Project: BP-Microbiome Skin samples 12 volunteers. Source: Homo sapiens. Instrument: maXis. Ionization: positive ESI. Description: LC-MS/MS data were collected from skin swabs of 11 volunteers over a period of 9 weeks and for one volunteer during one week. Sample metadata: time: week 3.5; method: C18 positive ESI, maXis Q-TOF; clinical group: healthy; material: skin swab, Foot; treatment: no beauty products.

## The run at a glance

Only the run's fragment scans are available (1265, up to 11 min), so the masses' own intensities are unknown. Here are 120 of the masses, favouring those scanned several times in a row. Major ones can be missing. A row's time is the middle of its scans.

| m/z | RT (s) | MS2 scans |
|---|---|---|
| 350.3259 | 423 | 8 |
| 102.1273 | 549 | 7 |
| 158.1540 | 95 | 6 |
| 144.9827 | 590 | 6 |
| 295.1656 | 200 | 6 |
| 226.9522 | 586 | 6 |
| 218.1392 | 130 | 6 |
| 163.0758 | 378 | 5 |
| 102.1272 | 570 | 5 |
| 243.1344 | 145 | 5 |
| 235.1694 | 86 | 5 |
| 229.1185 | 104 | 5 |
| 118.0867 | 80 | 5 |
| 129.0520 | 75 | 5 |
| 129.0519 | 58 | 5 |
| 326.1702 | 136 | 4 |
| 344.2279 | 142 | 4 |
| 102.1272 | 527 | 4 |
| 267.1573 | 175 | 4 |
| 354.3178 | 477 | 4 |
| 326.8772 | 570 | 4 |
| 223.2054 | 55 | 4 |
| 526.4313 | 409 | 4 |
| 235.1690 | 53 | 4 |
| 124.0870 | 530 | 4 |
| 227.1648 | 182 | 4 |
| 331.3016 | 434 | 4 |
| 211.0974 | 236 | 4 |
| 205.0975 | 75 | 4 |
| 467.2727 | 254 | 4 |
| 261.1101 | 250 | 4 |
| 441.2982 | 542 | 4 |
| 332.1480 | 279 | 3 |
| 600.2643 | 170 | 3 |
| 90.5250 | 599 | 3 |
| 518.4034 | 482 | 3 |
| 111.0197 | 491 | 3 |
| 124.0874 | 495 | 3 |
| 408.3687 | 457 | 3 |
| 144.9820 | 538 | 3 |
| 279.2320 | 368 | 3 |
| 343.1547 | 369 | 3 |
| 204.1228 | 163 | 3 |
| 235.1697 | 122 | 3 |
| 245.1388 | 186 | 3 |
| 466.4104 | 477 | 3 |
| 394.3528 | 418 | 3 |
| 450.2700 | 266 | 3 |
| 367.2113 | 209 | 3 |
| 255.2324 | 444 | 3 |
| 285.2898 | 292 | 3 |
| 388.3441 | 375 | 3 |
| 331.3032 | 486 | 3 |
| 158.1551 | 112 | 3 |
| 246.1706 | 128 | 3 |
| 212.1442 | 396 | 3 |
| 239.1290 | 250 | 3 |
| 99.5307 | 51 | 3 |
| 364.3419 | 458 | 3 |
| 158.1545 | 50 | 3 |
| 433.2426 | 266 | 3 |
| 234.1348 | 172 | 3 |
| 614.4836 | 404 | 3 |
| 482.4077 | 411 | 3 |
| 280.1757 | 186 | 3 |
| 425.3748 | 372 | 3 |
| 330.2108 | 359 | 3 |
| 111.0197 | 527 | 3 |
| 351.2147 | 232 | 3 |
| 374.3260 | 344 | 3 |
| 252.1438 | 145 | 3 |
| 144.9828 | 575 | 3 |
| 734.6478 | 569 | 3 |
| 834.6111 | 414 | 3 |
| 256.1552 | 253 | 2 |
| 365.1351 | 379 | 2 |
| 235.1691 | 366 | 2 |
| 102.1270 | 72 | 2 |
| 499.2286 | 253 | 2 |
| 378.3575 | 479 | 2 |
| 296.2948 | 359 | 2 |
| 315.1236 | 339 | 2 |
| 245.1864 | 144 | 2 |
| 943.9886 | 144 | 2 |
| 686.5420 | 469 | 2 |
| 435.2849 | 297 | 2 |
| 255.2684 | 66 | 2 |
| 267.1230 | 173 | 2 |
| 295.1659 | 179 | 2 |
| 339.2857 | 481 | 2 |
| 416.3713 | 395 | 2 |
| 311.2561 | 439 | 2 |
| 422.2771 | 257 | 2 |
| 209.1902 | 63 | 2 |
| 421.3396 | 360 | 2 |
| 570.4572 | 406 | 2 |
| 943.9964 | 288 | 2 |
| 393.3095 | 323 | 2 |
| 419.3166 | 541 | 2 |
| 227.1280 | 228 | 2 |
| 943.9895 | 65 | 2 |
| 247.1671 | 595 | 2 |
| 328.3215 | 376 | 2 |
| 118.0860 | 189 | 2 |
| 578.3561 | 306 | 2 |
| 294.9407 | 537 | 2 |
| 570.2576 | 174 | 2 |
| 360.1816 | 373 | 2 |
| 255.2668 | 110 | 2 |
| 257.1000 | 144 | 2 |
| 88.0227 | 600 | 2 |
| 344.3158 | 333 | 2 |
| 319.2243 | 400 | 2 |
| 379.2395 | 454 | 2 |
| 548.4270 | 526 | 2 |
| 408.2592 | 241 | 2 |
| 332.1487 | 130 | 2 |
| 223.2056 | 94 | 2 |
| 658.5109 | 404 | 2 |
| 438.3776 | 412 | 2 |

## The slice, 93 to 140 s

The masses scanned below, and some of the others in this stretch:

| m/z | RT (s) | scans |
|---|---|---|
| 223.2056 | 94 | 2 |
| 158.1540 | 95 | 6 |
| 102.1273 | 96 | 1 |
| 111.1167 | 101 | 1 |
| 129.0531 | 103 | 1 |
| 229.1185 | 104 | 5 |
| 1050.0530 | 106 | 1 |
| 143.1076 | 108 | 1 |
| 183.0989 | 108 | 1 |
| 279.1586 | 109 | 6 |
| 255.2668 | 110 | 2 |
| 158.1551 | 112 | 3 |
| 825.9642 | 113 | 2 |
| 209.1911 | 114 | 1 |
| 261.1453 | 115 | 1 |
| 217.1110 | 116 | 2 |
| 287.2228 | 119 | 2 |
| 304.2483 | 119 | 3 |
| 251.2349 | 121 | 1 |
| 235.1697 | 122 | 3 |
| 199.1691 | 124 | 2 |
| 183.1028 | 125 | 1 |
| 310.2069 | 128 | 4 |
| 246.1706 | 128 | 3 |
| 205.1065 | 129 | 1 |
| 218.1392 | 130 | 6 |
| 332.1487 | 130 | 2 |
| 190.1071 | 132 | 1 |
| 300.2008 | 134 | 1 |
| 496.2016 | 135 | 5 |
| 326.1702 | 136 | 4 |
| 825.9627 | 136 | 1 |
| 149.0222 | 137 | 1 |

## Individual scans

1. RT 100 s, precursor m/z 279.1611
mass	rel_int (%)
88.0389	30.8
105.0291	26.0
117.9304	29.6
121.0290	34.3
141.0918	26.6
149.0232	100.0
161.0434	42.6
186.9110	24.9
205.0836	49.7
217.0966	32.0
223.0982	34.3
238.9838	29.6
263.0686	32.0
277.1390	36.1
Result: The ion is C16H23O4+. This scan alone may not settle the call. Some main peaks are unassigned, so the spectrum may be mixed.

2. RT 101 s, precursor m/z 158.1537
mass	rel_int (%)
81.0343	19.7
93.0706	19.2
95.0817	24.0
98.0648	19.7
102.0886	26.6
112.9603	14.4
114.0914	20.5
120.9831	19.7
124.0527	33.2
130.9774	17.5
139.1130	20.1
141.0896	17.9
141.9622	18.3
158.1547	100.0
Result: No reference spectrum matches. No confident formula.

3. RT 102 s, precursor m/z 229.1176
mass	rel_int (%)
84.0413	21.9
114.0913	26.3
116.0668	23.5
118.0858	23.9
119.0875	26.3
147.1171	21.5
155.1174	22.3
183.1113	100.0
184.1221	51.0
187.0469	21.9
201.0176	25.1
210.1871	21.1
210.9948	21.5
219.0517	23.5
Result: Best ion formula, uncertain: C10H17N2O4+.

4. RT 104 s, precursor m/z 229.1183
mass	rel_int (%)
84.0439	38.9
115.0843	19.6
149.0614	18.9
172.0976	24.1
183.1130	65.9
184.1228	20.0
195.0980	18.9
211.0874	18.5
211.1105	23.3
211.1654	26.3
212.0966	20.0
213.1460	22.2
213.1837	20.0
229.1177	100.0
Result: Best ion formula, uncertain: C10H17N2O4+.

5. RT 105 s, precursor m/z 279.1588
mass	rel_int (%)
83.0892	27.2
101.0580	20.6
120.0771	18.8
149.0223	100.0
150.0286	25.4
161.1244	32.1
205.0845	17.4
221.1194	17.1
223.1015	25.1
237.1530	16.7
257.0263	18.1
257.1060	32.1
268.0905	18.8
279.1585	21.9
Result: C16H23O4+; most likely C16H22O4 as [M+H]+. No structure assigned. Some main peaks are unassigned, so the spectrum may be mixed.

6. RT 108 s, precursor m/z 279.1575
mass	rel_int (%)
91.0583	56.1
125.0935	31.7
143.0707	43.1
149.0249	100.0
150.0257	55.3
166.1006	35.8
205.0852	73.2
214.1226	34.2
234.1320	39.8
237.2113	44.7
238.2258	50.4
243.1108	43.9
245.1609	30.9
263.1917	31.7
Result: Best ion formula, uncertain: C16H23O4+. Some main peaks are unassigned, so the spectrum may be mixed.

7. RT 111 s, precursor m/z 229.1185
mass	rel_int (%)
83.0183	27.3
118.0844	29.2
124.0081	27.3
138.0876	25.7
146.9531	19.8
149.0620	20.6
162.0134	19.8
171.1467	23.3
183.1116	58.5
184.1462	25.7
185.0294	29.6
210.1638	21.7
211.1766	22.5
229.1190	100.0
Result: Best ion formula, uncertain: C10H17N2O4+. Some main peaks are unassigned, so the spectrum may be mixed.

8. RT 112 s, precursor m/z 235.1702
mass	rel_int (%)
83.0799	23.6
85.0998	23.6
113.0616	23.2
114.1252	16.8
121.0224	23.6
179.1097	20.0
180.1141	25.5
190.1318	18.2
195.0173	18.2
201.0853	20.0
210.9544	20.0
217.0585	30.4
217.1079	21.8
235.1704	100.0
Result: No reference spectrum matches. No confident formula. Low-mass fragments fit 85.0998 C6H13+.

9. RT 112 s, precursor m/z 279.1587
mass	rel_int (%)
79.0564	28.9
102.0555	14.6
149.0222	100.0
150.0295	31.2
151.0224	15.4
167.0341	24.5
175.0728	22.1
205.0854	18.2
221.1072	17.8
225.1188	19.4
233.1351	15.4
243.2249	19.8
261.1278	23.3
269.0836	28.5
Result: C16H23O4+; most likely C16H22O4 as [M+H]+. No structure assigned.

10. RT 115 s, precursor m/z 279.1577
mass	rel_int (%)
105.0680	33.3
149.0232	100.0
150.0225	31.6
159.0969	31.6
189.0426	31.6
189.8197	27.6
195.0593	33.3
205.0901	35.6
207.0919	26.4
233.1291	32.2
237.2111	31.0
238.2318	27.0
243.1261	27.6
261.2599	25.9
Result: The ion is C16H23O4+. This scan alone may not settle the call. Some main peaks are unassigned, so the spectrum may be mixed.

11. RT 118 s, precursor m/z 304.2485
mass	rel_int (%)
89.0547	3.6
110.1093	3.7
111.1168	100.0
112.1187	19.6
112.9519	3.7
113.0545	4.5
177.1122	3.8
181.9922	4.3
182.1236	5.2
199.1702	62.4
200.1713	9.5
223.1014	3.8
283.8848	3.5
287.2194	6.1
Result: Best ion formula, uncertain: C16H34NO4+.
Peak assignments:
- 287.2194 C16H31O4+ (loss of NH3)
- 199.1702 C12H23O2+
- 111.1168 C8H15+

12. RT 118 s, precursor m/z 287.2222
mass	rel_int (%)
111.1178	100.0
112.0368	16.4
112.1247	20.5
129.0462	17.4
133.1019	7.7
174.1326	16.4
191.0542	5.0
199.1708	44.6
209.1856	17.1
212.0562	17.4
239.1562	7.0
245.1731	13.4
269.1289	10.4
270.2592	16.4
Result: C16H31O4+; most likely C16H30O4 as [M+H]+. No structure assigned.
Peak assignments:
- 245.1731 C13H25O4+ (loss of C3H6)
- 199.1708 C12H23O2+ (loss of C4H8O2)
- 133.1019 C10H13+
- 111.1178 C8H15+
Candidates for C16H30O4 [M+H]+, with the chance of each:
- 2,2,4-Trimethyl-1,3-pentadienol diisobutyrate, CC(C)C(=O)OCC(C)(C)C(OC(=O)C(C)C)C(C)C (0.30)
- 2,4,4-trimethylpentane-1,3-diyl bis(2-methylpropanoate), CC(C)C(=O)OCC(C)C(OC(=O)C(C)C)C(C)(C)C (0.04)
- other (0.66)

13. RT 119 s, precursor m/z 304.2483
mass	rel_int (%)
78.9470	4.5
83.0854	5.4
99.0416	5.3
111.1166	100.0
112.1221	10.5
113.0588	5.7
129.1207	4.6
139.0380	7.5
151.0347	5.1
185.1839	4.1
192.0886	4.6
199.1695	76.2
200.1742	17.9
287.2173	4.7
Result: Best ion formula, uncertain: C16H34NO4+.
Peak assignments:
- 199.1695 C12H23O2+
- 113.0588 C6H9O2+
- 111.1166 C8H15+
- 83.0854 C6H11+

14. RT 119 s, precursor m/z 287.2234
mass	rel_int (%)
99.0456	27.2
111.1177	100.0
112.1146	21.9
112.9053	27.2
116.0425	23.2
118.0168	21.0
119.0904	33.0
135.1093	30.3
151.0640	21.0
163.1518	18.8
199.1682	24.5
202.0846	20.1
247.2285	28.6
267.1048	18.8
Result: Best ion formula, uncertain: C16H31O4+. This scan alone may not settle the call. Some main peaks are unassigned, so the spectrum may be mixed.

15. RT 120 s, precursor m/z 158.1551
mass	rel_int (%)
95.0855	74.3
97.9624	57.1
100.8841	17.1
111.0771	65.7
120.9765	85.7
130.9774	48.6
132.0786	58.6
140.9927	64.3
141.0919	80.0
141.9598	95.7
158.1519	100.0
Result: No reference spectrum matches. No confident formula.

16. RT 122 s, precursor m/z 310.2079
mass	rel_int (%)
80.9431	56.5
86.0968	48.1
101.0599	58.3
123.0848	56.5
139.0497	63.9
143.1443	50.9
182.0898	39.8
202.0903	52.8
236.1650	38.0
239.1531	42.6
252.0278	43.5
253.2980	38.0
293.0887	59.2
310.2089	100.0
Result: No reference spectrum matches. No confident formula. Low-mass fragments fit 143.1443 C9H19O+, 86.0968 C5H12N+.

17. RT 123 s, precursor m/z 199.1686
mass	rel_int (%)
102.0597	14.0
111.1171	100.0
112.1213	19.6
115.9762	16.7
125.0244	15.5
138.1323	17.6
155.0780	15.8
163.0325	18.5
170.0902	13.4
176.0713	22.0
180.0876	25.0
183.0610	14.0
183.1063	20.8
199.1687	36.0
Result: Best ion formula, uncertain: C12H23O2+. Some main peaks are unassigned, so the spectrum may be mixed.

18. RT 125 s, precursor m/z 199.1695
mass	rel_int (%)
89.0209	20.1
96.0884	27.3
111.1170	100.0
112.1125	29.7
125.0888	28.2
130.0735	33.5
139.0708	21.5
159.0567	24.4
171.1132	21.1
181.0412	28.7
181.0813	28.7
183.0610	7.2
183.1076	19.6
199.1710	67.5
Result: Best ion formula, uncertain: C12H23O2+. Some main peaks are unassigned, so the spectrum may be mixed.

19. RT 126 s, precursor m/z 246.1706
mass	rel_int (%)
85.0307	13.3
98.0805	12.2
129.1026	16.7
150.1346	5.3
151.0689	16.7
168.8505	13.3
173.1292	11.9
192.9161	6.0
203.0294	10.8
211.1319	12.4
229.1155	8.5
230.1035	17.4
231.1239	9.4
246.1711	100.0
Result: Best ion formula, uncertain: C12H24NO4+. This scan alone may not settle the call.

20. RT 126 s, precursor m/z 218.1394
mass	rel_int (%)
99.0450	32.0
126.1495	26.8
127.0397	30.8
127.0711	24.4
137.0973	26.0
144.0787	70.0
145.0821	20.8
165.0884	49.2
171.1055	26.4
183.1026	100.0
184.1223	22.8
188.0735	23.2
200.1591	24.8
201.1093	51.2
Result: The ion is C10H20NO4+.

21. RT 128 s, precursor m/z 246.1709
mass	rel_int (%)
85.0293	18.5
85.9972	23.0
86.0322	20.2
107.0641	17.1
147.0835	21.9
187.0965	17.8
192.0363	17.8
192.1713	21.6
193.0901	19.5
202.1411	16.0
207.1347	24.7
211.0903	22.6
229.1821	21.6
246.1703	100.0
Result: Best ion formula, uncertain: C12H24NO4+. This scan alone may not settle the call. Some main peaks are unassigned, so the spectrum may be mixed.

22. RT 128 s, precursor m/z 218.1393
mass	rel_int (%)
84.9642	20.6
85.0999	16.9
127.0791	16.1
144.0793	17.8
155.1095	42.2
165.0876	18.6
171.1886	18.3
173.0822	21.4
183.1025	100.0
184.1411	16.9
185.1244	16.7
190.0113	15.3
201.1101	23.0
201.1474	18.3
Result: The ion is C10H20NO4+.

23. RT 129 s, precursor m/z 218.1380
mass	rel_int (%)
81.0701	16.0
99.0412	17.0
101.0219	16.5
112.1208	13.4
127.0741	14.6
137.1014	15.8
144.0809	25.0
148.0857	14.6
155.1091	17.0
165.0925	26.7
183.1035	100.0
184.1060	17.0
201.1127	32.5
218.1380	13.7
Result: The ion is C10H20NO4+. This scan alone may not settle the call.

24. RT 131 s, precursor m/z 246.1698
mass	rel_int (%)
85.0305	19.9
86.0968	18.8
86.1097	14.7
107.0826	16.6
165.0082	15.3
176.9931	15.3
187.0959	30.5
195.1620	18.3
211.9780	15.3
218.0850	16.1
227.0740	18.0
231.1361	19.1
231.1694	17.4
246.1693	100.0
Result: Best ion formula, uncertain: C12H24NO4+. This scan alone may not settle the call.

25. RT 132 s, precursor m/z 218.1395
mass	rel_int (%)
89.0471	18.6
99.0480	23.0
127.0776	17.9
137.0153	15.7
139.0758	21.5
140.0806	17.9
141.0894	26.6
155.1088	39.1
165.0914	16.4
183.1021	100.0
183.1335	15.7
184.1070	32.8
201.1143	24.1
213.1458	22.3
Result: The ion is C10H20NO4+. This scan alone may not settle the call.

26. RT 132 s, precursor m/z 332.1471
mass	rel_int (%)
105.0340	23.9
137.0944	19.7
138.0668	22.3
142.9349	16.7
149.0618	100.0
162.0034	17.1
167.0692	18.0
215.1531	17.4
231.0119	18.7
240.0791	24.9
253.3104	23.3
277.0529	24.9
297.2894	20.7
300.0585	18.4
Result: Best ion formula, uncertain: C18H22NO5+. This scan alone may not settle the call. Some main peaks are unassigned, so the spectrum may be mixed.

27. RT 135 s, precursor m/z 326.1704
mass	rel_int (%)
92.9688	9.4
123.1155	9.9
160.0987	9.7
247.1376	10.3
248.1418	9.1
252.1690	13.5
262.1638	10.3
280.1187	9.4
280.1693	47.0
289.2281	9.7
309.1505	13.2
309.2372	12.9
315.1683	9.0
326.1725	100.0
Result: Best ion formula, uncertain: C15H24N3O5+. This scan alone may not settle the call.

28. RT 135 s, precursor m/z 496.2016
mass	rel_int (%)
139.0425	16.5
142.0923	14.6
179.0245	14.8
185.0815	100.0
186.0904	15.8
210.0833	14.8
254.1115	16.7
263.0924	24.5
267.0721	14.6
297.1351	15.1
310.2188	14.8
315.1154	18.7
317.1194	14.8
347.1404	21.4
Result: The ion is C20H34NO13+. This scan alone may not settle the call.
Peak assignments:
- 267.0721 C9H15O9+
- 263.0924 C14H15O5+
- 186.0904 C12H12NO+
- 185.0815 C9H13O4+

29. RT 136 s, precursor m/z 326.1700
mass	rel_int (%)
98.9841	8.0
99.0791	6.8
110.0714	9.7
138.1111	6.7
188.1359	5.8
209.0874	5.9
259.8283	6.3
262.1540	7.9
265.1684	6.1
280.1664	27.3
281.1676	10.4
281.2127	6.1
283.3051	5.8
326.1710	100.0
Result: Best ion formula, uncertain: C15H24N3O5+. This scan alone may not settle the call.

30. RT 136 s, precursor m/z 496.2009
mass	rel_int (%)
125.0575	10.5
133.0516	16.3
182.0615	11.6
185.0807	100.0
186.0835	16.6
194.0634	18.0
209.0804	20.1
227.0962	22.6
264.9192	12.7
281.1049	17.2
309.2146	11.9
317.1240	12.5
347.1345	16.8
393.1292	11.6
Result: C20H34NO13+; most likely C20H30O13 as [M+NH4]+. No structure assigned.
Peak assignments:
- 347.1345 C15H23O9+
- 317.1240 C14H21O8+
- 209.0804 C11H13O4+
- 185.0807 C9H13O4+
- 182.0615 C12H8NO+
Candidates for C20H30O13 [M+NH4]+, with the chance of each:
- COc1cc(OC2OC(COC3OCC(O)C(O)C3O)C(O)C(O)C2O)cc(OC)c1OC (0.07)
- Kelampayoside A, COc1cc(OC2OC(COC3OCC(O)(CO)C3O)C(O)C(O)C2O)cc(OC)c1OC (0.05)
- COc1cc(OC2OC(COC3OC(CO)C(O)C3O)C(O)C(O)C2O)cc(OC)c1OC (0.04)
- other (0.84)

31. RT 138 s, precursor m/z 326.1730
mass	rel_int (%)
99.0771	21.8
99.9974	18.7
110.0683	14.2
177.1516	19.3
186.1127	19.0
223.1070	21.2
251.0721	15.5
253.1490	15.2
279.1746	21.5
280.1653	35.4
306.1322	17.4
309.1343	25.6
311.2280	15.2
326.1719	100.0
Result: Best ion formula, uncertain: C15H24N3O5+. This scan alone may not settle the call.

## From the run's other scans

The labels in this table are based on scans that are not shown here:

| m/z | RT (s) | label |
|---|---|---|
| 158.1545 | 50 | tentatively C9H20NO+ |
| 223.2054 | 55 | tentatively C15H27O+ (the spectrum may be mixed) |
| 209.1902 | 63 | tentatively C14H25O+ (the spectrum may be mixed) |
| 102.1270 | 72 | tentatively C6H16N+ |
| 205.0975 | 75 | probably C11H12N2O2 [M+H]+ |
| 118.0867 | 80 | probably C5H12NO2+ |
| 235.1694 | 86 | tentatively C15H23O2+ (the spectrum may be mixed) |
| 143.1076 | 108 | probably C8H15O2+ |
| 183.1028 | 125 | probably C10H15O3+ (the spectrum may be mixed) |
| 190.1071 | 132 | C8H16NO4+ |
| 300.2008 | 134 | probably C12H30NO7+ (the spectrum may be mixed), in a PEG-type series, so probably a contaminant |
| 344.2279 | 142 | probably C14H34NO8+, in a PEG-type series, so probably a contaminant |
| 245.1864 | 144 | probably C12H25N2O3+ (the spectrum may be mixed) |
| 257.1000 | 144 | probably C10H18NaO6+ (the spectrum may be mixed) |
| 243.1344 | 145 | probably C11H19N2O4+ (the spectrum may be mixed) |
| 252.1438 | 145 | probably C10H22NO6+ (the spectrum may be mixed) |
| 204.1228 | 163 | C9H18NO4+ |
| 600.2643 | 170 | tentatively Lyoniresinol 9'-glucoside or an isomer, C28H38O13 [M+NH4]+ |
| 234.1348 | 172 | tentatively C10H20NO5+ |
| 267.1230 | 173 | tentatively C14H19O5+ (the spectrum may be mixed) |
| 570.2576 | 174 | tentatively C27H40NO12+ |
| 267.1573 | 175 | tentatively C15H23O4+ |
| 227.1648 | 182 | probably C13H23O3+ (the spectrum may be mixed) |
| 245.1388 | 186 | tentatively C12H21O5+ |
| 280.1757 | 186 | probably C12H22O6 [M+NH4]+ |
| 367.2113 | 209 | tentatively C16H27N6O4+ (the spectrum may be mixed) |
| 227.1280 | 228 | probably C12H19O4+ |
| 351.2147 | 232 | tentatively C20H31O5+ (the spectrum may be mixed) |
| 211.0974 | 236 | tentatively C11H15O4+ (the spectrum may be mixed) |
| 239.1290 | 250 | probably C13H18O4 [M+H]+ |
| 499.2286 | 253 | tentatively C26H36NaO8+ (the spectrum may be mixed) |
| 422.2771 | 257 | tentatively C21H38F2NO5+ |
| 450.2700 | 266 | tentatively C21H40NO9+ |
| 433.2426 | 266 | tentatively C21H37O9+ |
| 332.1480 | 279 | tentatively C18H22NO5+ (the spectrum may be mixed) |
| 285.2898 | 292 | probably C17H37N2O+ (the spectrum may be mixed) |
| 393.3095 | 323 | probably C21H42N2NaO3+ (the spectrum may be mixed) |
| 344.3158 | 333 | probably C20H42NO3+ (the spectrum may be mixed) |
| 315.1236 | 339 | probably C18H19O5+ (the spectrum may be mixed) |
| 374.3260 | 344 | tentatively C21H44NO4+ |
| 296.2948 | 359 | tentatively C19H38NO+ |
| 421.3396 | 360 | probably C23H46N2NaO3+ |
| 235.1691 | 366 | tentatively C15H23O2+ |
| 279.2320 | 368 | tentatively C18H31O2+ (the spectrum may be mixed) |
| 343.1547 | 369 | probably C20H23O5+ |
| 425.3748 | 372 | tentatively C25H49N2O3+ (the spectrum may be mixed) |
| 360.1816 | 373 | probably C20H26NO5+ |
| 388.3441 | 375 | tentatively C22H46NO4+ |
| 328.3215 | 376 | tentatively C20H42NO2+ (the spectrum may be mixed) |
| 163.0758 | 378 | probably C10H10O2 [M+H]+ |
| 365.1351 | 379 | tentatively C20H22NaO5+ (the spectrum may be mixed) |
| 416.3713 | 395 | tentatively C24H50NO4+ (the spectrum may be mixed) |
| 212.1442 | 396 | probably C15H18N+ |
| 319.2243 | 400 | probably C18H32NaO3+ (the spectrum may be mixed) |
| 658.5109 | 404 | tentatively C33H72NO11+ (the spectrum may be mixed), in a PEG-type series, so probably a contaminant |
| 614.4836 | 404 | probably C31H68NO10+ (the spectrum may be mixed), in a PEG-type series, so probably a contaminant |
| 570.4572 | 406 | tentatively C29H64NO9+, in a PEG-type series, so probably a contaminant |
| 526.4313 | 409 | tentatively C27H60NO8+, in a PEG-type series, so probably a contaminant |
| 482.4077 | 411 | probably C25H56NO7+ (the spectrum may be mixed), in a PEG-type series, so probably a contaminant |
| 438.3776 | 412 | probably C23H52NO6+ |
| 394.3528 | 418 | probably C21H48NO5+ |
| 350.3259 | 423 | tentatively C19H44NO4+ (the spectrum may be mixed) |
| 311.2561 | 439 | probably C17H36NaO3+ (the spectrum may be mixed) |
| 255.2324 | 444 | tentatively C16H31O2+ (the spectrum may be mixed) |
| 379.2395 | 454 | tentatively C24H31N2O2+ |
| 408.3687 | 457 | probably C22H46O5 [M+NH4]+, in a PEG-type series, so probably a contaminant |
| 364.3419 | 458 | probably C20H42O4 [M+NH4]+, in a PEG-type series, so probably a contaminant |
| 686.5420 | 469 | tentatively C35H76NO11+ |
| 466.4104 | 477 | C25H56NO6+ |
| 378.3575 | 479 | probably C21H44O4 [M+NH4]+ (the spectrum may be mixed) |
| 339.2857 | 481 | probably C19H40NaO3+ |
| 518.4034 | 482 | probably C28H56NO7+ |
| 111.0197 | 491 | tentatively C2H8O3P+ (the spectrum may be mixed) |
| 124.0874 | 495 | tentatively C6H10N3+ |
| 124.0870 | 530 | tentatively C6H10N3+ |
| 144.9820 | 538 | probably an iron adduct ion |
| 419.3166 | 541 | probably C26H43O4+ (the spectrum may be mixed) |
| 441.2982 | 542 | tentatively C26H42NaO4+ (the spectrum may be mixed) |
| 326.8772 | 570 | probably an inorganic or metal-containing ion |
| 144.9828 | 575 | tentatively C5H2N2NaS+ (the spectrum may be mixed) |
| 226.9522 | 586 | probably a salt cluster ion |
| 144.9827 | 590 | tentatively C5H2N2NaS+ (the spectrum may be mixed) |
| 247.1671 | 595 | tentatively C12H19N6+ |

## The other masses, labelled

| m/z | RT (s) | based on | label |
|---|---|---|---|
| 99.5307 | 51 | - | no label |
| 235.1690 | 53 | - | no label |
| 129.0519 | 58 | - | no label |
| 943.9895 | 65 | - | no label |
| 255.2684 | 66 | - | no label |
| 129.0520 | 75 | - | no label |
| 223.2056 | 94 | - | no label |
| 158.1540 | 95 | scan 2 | no label |
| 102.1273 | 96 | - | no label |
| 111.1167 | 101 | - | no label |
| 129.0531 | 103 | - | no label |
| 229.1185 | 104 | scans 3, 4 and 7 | tentatively C10H17N2O4+ |
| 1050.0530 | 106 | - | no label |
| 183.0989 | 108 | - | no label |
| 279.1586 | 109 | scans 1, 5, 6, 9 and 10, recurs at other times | probably C16H22O4 [M+H]+ (the spectrum may be mixed) (perhaps background, or a peak's tail) |
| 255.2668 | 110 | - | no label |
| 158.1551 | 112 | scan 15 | no label |
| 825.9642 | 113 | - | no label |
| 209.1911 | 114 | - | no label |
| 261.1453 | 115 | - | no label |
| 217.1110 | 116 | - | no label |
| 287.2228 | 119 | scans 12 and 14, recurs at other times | probably C16H30O4 [M+H]+ (perhaps background, or a peak's tail) |
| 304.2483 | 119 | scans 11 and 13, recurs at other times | tentatively C16H34NO4+ (perhaps background, or a peak's tail) |
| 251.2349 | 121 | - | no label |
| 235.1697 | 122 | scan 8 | no label |
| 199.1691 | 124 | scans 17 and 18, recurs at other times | tentatively C12H23O2+ (the spectrum may be mixed) (perhaps background, or a peak's tail) |
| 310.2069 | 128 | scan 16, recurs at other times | no label (perhaps background, or a peak's tail) |
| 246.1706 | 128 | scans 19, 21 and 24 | tentatively C12H24NO4+ |
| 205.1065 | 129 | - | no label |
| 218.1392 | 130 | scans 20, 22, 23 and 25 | probably C10H20NO4+ |
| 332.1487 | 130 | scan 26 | tentatively C18H22NO5+ (the spectrum may be mixed) |
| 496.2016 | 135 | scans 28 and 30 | probably C20H30O13 [M+NH4]+ |
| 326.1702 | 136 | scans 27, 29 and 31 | tentatively C15H24N3O5+ |
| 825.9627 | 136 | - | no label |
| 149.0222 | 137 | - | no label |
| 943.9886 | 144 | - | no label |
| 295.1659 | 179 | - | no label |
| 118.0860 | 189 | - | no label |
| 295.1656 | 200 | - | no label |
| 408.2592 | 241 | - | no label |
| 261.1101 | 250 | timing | probably [M+Na]+ of the molecule that gives 239.1290 (C13H18O4) |
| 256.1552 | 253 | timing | probably [M+NH4]+ of the molecule that gives 239.1290 (C13H18O4) |
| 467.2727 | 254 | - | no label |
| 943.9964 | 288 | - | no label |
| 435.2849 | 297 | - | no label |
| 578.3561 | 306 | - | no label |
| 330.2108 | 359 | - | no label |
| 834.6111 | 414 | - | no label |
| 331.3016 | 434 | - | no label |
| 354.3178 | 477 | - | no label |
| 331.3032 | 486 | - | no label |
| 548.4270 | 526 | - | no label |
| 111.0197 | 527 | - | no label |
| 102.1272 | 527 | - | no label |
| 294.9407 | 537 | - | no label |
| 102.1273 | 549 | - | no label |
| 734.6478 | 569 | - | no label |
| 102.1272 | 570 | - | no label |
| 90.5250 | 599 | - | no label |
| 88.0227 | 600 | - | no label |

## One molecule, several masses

- At 250 s, 3 masses probably come from one molecule, C13H18O4: 239.1290 [M+H]+, 261.1101 [M+Na]+ and 256.1552 [M+NH4]+.